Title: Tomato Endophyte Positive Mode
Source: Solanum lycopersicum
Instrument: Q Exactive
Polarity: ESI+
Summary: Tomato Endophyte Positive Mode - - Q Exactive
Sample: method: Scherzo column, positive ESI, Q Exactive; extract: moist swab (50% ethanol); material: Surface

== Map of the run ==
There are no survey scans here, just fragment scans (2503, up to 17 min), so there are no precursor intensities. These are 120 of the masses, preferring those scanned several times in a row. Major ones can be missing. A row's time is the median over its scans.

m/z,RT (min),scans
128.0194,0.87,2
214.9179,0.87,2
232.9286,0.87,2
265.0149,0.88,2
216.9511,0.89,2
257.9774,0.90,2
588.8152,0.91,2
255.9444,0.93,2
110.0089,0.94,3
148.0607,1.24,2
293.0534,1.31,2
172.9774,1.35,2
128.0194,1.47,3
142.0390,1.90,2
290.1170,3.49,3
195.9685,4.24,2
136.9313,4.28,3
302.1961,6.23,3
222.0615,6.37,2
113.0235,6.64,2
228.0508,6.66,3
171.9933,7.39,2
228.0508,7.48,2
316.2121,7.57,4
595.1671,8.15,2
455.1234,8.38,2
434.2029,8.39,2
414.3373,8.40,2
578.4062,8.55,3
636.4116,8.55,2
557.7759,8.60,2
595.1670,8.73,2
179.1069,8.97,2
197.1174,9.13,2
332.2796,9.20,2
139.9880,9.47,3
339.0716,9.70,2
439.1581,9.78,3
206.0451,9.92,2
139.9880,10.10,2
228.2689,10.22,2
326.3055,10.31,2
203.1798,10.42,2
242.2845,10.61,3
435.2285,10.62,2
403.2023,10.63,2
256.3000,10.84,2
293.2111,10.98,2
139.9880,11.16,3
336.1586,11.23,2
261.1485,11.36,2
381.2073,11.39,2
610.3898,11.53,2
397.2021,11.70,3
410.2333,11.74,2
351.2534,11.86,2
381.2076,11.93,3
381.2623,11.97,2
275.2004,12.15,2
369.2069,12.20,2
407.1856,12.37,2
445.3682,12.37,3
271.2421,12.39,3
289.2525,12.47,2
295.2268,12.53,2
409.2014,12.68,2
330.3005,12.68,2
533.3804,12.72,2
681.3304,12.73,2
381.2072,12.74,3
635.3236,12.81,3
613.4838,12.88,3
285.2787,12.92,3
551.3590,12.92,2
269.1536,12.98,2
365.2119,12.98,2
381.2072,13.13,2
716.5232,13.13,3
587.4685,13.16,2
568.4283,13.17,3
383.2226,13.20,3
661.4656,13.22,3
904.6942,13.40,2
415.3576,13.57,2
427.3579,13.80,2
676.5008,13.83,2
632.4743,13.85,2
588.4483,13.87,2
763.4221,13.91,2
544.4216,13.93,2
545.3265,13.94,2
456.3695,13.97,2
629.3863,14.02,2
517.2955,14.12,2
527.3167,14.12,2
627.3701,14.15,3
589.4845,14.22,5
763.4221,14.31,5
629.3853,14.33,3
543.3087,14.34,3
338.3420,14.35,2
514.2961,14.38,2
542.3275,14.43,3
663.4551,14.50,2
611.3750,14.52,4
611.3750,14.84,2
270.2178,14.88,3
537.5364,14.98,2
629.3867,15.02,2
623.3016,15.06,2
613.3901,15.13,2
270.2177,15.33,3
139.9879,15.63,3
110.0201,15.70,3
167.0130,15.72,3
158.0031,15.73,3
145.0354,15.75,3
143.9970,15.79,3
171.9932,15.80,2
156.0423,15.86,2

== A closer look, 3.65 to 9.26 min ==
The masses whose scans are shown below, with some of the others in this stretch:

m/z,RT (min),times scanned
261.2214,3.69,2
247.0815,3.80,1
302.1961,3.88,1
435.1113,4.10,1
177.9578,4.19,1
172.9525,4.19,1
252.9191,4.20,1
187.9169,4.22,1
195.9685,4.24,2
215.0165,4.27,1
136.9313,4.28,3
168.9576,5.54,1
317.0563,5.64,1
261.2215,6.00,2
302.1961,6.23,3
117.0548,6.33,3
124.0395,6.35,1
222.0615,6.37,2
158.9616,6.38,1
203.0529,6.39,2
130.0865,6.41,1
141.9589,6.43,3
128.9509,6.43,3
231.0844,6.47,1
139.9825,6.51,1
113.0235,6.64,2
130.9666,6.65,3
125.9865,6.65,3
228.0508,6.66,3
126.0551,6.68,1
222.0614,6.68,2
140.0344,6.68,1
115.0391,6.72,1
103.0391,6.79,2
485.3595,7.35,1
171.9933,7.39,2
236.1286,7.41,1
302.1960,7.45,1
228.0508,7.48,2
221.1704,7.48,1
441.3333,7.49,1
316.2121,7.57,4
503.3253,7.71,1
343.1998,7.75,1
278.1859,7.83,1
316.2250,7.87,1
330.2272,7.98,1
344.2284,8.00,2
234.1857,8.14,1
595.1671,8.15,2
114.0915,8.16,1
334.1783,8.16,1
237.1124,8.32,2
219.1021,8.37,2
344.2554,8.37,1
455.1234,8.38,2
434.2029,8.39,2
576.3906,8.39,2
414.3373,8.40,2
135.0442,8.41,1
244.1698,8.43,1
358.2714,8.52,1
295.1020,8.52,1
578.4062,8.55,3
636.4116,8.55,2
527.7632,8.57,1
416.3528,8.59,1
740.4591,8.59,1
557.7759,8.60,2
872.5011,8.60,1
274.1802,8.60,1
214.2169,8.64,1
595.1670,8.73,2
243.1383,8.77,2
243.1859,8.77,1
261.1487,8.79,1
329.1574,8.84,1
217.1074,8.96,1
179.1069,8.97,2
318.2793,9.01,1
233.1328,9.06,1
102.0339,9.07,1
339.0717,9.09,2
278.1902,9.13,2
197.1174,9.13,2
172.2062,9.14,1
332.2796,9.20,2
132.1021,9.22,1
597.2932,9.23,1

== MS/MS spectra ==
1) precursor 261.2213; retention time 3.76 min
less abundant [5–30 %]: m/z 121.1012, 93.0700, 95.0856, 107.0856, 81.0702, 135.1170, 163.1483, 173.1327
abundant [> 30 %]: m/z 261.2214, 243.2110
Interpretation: A weak lead: FA 18:3, C18H30O2, [M+H-H2O]+.
Peaks:
  81.0702: C6H9+ loss of C12H20O
  93.0700: C7H9+ loss of C11H20O
  95.0856: C7H11+ loss of C11H18O
  107.0856: C8H11+ loss of C10H18O
  121.1012: C9H13+ loss of C9H16O
  135.1170: C10H15+ loss of C8H14O
  163.1483: C12H19+ loss of C6H10O
  173.1327: C13H17+ loss of C5H12O
  243.2110: C18H27+ loss of H2O
  261.2214: precursor

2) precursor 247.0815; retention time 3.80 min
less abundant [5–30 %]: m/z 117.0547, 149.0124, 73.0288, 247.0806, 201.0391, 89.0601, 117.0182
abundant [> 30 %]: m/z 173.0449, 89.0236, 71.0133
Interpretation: C10H15O7+; most likely C10H14O7 as [M+H]+. No structure assigned.
Peaks:
  71.0133: C3H3O2+ loss of C7H12O5
  73.0288: C3H5O2+ loss of C7H10O5
  89.0236: C3H5O3+ loss of C7H10O4
  89.0601: C4H9O2+ loss of C6H6O5
  117.0182: C4H5O4+ loss of C6H10O3
  117.0547: C5H9O3+ loss of C5H6O4
  173.0449: C7H9O5+ loss of C3H6O2
  201.0391: C8H9O6+ loss of C2H6O
  247.0806: precursor
Structure candidates for C10H14O7 [M+H]+, most likely first:
  diethyl 5-oxo-1,4-dioxane-2,3-dicarboxylate, CCOC(=O)C1OCC(=O)OC1C(=O)OCC (0.14)
  not listed (0.86)

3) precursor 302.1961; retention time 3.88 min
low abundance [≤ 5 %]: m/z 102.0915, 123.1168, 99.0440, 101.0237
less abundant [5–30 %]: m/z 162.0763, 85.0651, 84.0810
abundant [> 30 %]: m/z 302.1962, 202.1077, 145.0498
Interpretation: Likely CC1(C)CC(O)CC(C)(C)N1CCOC(=O)CCC(=O)O (C15H27NO5, [M+H]+).
Peaks:
  84.0810: C5H10N+ tetrahydropyridinium (piperidine type)
  85.0651: C5H9O+
  102.0915: C5H12NO+
  145.0498: C6H9O4+ (piece *CCOC(=O)CCC(=O)O)
  162.0763: C6H12NO4+ loss of C9H16O
  202.1077: C9H16NO4+ loss of C6H12O
  302.1962: precursor
Structure candidates for C15H27NO5 [M+H]+, most likely first:
  CC1(C)CC(O)CC(C)(C)N1CCOC(=O)CCC(=O)O (0.73)
  not listed (0.27)

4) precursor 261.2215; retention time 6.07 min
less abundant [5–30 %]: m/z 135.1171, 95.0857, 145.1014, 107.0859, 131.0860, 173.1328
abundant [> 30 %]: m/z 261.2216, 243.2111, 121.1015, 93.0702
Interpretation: A weak lead: FA 18:3, C18H30O2, [M+H-H2O]+.
Peaks:
  93.0702: C7H9+ loss of C11H20O
  95.0857: C7H11+ loss of C11H18O
  107.0859: C8H11+ loss of C10H18O
  121.1015: C9H13+ loss of C9H16O
  131.0860: C10H11+ loss of C8H18O
  135.1171: C10H15+ loss of C8H14O
  145.1014: C11H13+ loss of C7H16O
  173.1328: C13H17+ loss of C5H12O
  243.2111: C18H27+ loss of H2O
  261.2216: precursor

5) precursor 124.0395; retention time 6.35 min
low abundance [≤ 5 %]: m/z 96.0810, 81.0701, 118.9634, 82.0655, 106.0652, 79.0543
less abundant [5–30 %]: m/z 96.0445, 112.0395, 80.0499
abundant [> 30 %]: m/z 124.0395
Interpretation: C6H6NO2+; most likely C6H5NO2 as [M+H]+. No structure assigned.
Peaks:
  80.0499: C5H6N+ loss of CO2
  96.0445: C5H6NO+ loss of CO
  124.0395: precursor

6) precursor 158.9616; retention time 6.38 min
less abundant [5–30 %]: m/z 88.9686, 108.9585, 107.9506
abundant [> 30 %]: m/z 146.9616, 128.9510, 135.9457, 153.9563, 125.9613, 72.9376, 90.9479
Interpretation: Likely salt cluster ion.

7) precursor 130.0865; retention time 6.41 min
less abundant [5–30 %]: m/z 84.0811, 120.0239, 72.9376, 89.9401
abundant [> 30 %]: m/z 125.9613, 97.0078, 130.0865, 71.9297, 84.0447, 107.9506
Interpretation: C6H12NO2+; most likely C6H11NO2 as [M+H]+. No structure assigned. Some main peaks are unassigned, so the spectrum may be mixed.

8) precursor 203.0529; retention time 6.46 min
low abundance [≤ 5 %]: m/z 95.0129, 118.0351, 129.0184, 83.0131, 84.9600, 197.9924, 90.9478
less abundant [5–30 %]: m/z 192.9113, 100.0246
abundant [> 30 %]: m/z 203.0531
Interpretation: Tentative composition C6H12NaO6+. Another ion of the same compound would help confirm this.

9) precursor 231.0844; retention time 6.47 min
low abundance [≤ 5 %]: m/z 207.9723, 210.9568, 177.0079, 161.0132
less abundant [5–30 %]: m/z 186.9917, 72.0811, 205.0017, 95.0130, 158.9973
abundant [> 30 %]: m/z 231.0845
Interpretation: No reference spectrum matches. No confident formula. Fragments with one fitting formula: 72.0811 C4H10N+.

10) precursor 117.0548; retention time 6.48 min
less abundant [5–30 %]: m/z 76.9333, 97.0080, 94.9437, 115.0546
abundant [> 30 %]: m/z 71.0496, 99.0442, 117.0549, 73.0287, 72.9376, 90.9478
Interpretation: C5H9O3+; most likely C5H8O3 as [M+H]+. No structure assigned.

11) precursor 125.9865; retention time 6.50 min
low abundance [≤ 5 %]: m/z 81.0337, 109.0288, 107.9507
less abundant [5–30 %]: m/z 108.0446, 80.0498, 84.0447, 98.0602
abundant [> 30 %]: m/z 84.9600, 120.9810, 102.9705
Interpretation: Probably not a sample metabolite as such: calcium adduct ion, CaC3H4NO2+.

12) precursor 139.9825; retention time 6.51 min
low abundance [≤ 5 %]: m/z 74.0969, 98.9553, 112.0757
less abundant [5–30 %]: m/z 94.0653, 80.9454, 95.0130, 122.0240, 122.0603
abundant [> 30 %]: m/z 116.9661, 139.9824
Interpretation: Likely inorganic or metal-containing ion.

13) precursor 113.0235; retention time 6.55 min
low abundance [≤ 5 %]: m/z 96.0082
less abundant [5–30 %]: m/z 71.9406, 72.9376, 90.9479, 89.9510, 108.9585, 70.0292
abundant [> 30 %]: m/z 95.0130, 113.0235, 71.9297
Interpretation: Tentatively 2-Furoic acid, O=C(O)c1ccco1 or a related isomer (C5H4O3, [M+H]+). Likely class: Furans.
Peaks:
  95.0130: C5H3O2+ loss of H2O
  113.0235: precursor
Structure candidates for C5H4O3 [M+H]+, most likely first:
  2-Furoic acid, O=C(O)c1ccco1 (0.42)
  3-Furoic acid, O=C(O)c1ccoc1 (0.03)
  not listed (0.55)

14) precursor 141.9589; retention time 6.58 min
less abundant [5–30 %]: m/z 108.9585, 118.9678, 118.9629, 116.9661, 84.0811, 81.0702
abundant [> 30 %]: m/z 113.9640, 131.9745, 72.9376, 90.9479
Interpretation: Likely inorganic or metal-containing ion.

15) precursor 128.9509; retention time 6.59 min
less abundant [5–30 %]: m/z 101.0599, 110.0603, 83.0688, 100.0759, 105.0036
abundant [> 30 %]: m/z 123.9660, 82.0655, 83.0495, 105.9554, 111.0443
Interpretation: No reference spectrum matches. No confident formula.

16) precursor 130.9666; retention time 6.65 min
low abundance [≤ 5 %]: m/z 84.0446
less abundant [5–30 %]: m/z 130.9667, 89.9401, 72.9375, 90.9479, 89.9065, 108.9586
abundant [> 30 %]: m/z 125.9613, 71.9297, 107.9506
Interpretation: Likely inorganic or metal-containing ion.

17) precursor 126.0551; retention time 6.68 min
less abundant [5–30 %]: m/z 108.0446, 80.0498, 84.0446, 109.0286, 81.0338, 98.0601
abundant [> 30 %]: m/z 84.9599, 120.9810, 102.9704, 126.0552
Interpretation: C6H8NO2+; most likely C6H7NO2 as [M+H]+. No structure assigned. Some main peaks are unassigned, so the spectrum may be mixed.

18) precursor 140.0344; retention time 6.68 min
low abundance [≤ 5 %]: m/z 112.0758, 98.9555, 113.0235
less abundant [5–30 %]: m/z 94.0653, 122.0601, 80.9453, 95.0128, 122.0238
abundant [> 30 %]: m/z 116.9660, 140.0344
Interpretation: Tentative composition C6H6NO3+. Some main peaks are unassigned, so the spectrum may be mixed.

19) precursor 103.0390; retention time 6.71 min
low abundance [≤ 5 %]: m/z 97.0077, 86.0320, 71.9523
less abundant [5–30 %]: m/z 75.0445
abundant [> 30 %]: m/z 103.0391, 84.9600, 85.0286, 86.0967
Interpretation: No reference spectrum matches. No confident formula. Mass differences fit H2O to 85.0286, CO to 75.0445. Fragments with one fitting formula: 85.0286 C4H5O2+, 75.0445 C3H7O2+.

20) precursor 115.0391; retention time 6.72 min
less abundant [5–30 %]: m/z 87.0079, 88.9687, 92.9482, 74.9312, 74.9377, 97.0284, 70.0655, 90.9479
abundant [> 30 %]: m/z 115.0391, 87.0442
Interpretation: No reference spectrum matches. No confident formula. Mass differences fit H2O to 97.0284, CO to 87.0442, C2H4 to 87.0079. Fragments with one fitting formula: 87.0442 C4H7O2+, 87.0079 C3H3O3+.

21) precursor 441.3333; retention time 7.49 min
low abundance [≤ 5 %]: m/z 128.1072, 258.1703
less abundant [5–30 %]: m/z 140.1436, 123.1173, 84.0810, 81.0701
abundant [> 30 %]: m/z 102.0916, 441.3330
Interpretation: C24H45N2O5+; most likely C24H44N2O5 as [M+H]+. No structure assigned. Likely class: Piperidines.
Peaks:
  81.0701: C6H9+
  84.0810: C5H10N+
  102.0916: C5H12NO+
  123.1173: C9H15+
  140.1436: C9H18N+
  441.3330: precursor
Structure candidates for C24H44N2O5 [M+H]+, most likely first:
  CC1(C)CC(OC(=O)CCC(=O)OC2CC(C)(C)N(CCO)C(C)(C)C2)CC(C)(C)N1 (in silico) (0.16)
  not listed (0.84)

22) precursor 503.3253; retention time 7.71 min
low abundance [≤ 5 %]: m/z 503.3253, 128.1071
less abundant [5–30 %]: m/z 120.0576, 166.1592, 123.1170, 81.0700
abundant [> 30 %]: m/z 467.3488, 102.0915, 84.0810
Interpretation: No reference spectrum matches. No confident formula. Mass differences fit HCl to 467.3488. Fragments with one fitting formula: 166.1592 C11H20N+, 123.1170 C9H15+, 102.0915 C5H12NO+, 84.0810 C5H10N+, 81.0700 C6H9+. Often a marker: 84.0810 (lysine or pipecolate immonium); isomers are possible.

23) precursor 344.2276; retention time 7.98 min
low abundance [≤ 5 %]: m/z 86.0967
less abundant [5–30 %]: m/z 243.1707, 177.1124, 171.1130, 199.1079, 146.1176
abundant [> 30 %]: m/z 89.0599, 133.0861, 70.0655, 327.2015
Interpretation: Ion formula C14H34NO8+; adduct and structure open.
Peaks:
  89.0599: C4H9O2+
  133.0861: C6H13O3+
  177.1124: C8H17O4+
  327.2015: C14H31O8+ loss of NH3

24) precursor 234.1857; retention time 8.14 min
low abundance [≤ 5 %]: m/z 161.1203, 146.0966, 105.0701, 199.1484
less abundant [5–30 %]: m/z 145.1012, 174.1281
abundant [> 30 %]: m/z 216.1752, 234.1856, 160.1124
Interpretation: C15H24NO+; most likely C15H23NO as [M+H]+. No structure assigned.
Peaks:
  145.1012: C11H13+ loss of C4H11NO
  160.1124: C11H14N+ loss of C4H10O
  174.1281: C12H16N+ loss of C3H8O
  216.1752: C15H22N+ loss of H2O
  234.1856: precursor
Structure candidates for C15H23NO [M+H]+, most likely first:
  Cananodine, Cc1ccc2c(n1)CC(C(C)(C)O)CCC2C (0.10)
  not listed (0.90)

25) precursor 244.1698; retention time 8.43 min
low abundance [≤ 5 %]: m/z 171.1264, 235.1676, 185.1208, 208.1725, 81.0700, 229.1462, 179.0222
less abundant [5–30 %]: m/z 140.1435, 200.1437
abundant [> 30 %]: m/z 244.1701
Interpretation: Ion formula C16H22NO+; adduct and structure open.
Peaks:
  81.0700: C6H9+ loss of C10H13NO
  140.1435: C9H18N+ loss of C7H4O
  185.1208: C13H15N+•
  200.1437: C14H18N+ loss of C2H4O
  229.1462: C15H19NO+•
  244.1701: precursor

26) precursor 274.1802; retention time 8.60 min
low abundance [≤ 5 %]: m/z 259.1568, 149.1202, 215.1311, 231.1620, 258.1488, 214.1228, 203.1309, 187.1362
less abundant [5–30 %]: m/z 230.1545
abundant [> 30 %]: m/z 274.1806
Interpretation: Ion formula C17H24NO2+; adduct and structure open.
Peaks:
  149.1202: C10H15N+•
  203.1309: C13H17NO+•
  214.1228: C14H16NO+ loss of C3H8O
  215.1311: C14H17NO+•
  230.1545: C15H20NO+ loss of C2H4O
  231.1620: C15H21NO+•
  258.1488: C16H20NO2+ loss of CH4
  259.1568: C16H21NO2+•
  274.1806: precursor

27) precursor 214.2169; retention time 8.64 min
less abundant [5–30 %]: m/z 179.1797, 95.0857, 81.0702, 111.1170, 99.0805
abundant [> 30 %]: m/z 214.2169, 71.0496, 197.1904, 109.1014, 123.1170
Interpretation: Ion formula C13H28NO+; adduct and structure open.
Peaks:
  71.0496: C4H7O+ loss of C9H21N
  81.0702: C6H9+
  95.0857: C7H11+
  99.0805: C6H11O+ loss of C7H17N
  109.1014: C8H13+
  111.1170: C8H15+ loss of C5H13NO
  179.1797: C13H23+ loss of H2O + NH3
  197.1904: C13H25O+ loss of NH3
  214.2169: precursor

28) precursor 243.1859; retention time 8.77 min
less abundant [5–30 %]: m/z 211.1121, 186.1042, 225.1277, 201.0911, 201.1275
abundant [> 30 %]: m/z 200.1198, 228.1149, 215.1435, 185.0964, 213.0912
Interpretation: Ion formula C16H23N2+; adduct and structure open. A better scan would help confirm this. Some main peaks are unassigned, so the spectrum may be mixed.

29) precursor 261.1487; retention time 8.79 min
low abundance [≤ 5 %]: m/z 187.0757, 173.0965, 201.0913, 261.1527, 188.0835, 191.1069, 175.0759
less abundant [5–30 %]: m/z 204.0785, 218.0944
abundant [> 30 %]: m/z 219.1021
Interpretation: Ion formula C16H21O3+; adduct and structure open.
Peaks:
  204.0785: C12H12O3+•
  218.0944: C13H14O3+•
  219.1021: C13H15O3+ loss of C3H6

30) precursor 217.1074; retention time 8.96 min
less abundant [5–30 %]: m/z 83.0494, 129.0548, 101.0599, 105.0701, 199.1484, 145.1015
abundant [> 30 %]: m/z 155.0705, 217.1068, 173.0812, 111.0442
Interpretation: Ion formula C10H17O5+; adduct and structure open.
Peaks:
  83.0494: C5H7O+ loss of C5H10O4
  101.0599: C5H9O2+ loss of C5H8O3
  105.0701: C8H9+
  111.0442: C6H7O2+ loss of C4H10O3
  129.0548: C6H9O3+ loss of C4H8O2
  155.0705: C8H11O3+ loss of C2H6O2
  173.0812: C8H13O4+ loss of C2H4O
  217.1068: precursor

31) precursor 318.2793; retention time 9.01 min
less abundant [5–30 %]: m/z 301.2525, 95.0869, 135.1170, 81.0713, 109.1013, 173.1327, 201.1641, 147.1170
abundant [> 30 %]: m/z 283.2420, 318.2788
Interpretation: Ion formula C21H36NO+; adduct and structure open. Likely class: Steroids and steroid derivatives.
Peaks:
  109.1013: C8H13+
  135.1170: C10H15+ loss of C11H21NO
  147.1170: C11H15+ loss of C10H21NO
  173.1327: C13H17+ loss of C8H19NO
  201.1641: C15H21+ loss of C6H15NO
  283.2420: C21H31+ loss of H2O + NH3
  301.2525: C21H33O+ loss of NH3
  318.2788: precursor

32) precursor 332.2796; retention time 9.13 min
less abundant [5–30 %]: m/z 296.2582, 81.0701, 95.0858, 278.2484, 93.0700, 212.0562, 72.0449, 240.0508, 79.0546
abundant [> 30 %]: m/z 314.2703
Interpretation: C18H38NO4+; most likely C18H37NO4 as [M+H]+. No structure assigned.
Peaks:
  72.0449: C3H6NO+
  79.0546: C6H7+
  81.0701: C6H9+
  93.0700: C7H9+
  95.0858: C7H11+
  278.2484: C18H32NO+ loss of 3 H2O
  296.2582: C18H34NO2+ loss of 2 H2O
  314.2703: C18H36NO3+ loss of H2O

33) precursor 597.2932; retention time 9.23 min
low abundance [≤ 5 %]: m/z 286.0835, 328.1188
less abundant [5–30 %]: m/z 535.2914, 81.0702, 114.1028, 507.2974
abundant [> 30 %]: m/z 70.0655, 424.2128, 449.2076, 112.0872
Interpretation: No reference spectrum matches. No confident formula. Fragments with one fitting formula: 114.1028 C5H12N3+, 112.0872 C5H10N3+, 81.0702 C6H9+, 70.0655 C4H8N+. Often a marker: 70.0655 (proline immonium); isomers are possible.

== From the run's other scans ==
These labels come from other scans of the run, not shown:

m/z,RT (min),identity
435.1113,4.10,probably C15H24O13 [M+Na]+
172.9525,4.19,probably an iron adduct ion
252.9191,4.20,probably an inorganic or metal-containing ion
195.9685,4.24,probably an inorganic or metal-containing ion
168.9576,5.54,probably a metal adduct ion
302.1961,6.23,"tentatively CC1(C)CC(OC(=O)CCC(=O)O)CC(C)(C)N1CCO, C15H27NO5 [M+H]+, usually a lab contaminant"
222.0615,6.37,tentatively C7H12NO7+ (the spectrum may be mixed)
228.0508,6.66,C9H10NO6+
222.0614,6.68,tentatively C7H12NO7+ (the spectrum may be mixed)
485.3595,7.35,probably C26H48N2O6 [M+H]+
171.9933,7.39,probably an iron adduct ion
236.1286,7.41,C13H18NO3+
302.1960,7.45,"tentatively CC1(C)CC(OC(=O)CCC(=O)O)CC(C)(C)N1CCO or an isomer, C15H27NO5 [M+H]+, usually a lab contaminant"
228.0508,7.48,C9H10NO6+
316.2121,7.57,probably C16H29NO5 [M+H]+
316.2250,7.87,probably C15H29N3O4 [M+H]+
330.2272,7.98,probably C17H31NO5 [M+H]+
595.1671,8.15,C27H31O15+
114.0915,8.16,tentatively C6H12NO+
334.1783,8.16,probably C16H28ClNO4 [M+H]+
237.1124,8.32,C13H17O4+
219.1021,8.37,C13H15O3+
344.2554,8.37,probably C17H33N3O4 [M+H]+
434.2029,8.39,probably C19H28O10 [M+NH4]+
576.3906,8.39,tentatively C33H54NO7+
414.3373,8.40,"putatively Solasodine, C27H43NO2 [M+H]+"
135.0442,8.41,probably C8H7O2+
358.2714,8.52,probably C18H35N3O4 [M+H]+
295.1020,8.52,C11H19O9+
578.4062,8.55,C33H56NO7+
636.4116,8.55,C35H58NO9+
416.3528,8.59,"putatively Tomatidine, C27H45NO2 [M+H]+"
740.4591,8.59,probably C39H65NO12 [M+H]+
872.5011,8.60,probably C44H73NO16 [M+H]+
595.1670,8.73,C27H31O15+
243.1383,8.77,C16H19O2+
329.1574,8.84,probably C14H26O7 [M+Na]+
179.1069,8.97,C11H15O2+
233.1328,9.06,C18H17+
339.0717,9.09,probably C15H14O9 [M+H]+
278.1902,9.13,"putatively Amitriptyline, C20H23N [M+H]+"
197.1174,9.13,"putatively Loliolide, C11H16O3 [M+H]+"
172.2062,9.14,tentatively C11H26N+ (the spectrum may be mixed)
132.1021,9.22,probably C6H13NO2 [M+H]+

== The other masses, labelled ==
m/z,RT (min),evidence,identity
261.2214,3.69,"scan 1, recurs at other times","tentatively FA 18:3, C18H30O2 [M+H-H2O]+ (perhaps background, or a peak's tail)"
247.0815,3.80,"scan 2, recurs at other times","probably C10H14O7 [M+H]+ (perhaps background, or a peak's tail)"
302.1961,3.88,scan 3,"likely CC1(C)CC(O)CC(C)(C)N1CCOC(=O)CCC(=O)O, C15H27NO5 [M+H]+, usually a lab contaminant"
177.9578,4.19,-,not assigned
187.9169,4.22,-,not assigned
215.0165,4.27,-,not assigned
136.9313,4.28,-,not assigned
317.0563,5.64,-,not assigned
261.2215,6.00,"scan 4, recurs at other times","tentatively FA 18:3, C18H30O2 [M+H-H2O]+ (perhaps background, or a peak's tail)"
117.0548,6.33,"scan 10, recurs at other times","probably C5H8O3 [M+H]+ (perhaps background, or a peak's tail)"
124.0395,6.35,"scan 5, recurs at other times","probably C6H5NO2 [M+H]+ (perhaps background, or a peak's tail)"
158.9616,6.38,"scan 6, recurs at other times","probably a salt cluster ion (perhaps background, or a peak's tail)"
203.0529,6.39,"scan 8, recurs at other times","tentatively C6H12NaO6+ (perhaps background, or a peak's tail)"
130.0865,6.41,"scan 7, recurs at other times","probably C6H11NO2 [M+H]+ (the spectrum may be mixed) (perhaps background, or a peak's tail)"
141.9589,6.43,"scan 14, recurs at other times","probably an inorganic or metal-containing ion (perhaps background, or a peak's tail)"
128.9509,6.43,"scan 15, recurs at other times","not assigned (perhaps background, or a peak's tail)"
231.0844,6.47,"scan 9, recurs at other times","not assigned (perhaps background, or a peak's tail)"
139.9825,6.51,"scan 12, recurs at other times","probably an inorganic or metal-containing ion (perhaps background, or a peak's tail)"
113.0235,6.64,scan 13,"tentatively 2-Furoic acid or an isomer, C5H4O3 [M+H]+"
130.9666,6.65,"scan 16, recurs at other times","probably an inorganic or metal-containing ion (perhaps background, or a peak's tail)"
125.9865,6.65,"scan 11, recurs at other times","probably a calcium adduct ion (perhaps background, or a peak's tail)"
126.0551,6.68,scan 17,probably C6H7NO2 [M+H]+ (the spectrum may be mixed)
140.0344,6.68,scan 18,tentatively C6H6NO3+ (the spectrum may be mixed)
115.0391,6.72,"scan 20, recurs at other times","not assigned (perhaps background, or a peak's tail)"
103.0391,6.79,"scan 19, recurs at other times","not assigned (perhaps background, or a peak's tail)"
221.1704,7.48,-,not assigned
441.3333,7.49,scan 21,probably C24H44N2O5 [M+H]+
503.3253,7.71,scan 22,not assigned
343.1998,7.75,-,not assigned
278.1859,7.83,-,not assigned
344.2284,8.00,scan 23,C14H34NO8+
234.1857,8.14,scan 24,probably C15H23NO [M+H]+
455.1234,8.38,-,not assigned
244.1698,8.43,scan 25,C16H22NO+
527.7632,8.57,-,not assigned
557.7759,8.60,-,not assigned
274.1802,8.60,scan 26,C17H24NO2+
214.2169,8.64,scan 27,C13H28NO+
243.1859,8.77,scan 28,probably C16H23N2+ (the spectrum may be mixed)
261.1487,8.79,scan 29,C16H21O3+
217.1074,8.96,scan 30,C10H17O5+
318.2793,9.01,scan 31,C21H36NO+
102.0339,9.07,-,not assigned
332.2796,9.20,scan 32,probably C18H37NO4 [M+H]+
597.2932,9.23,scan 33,not assigned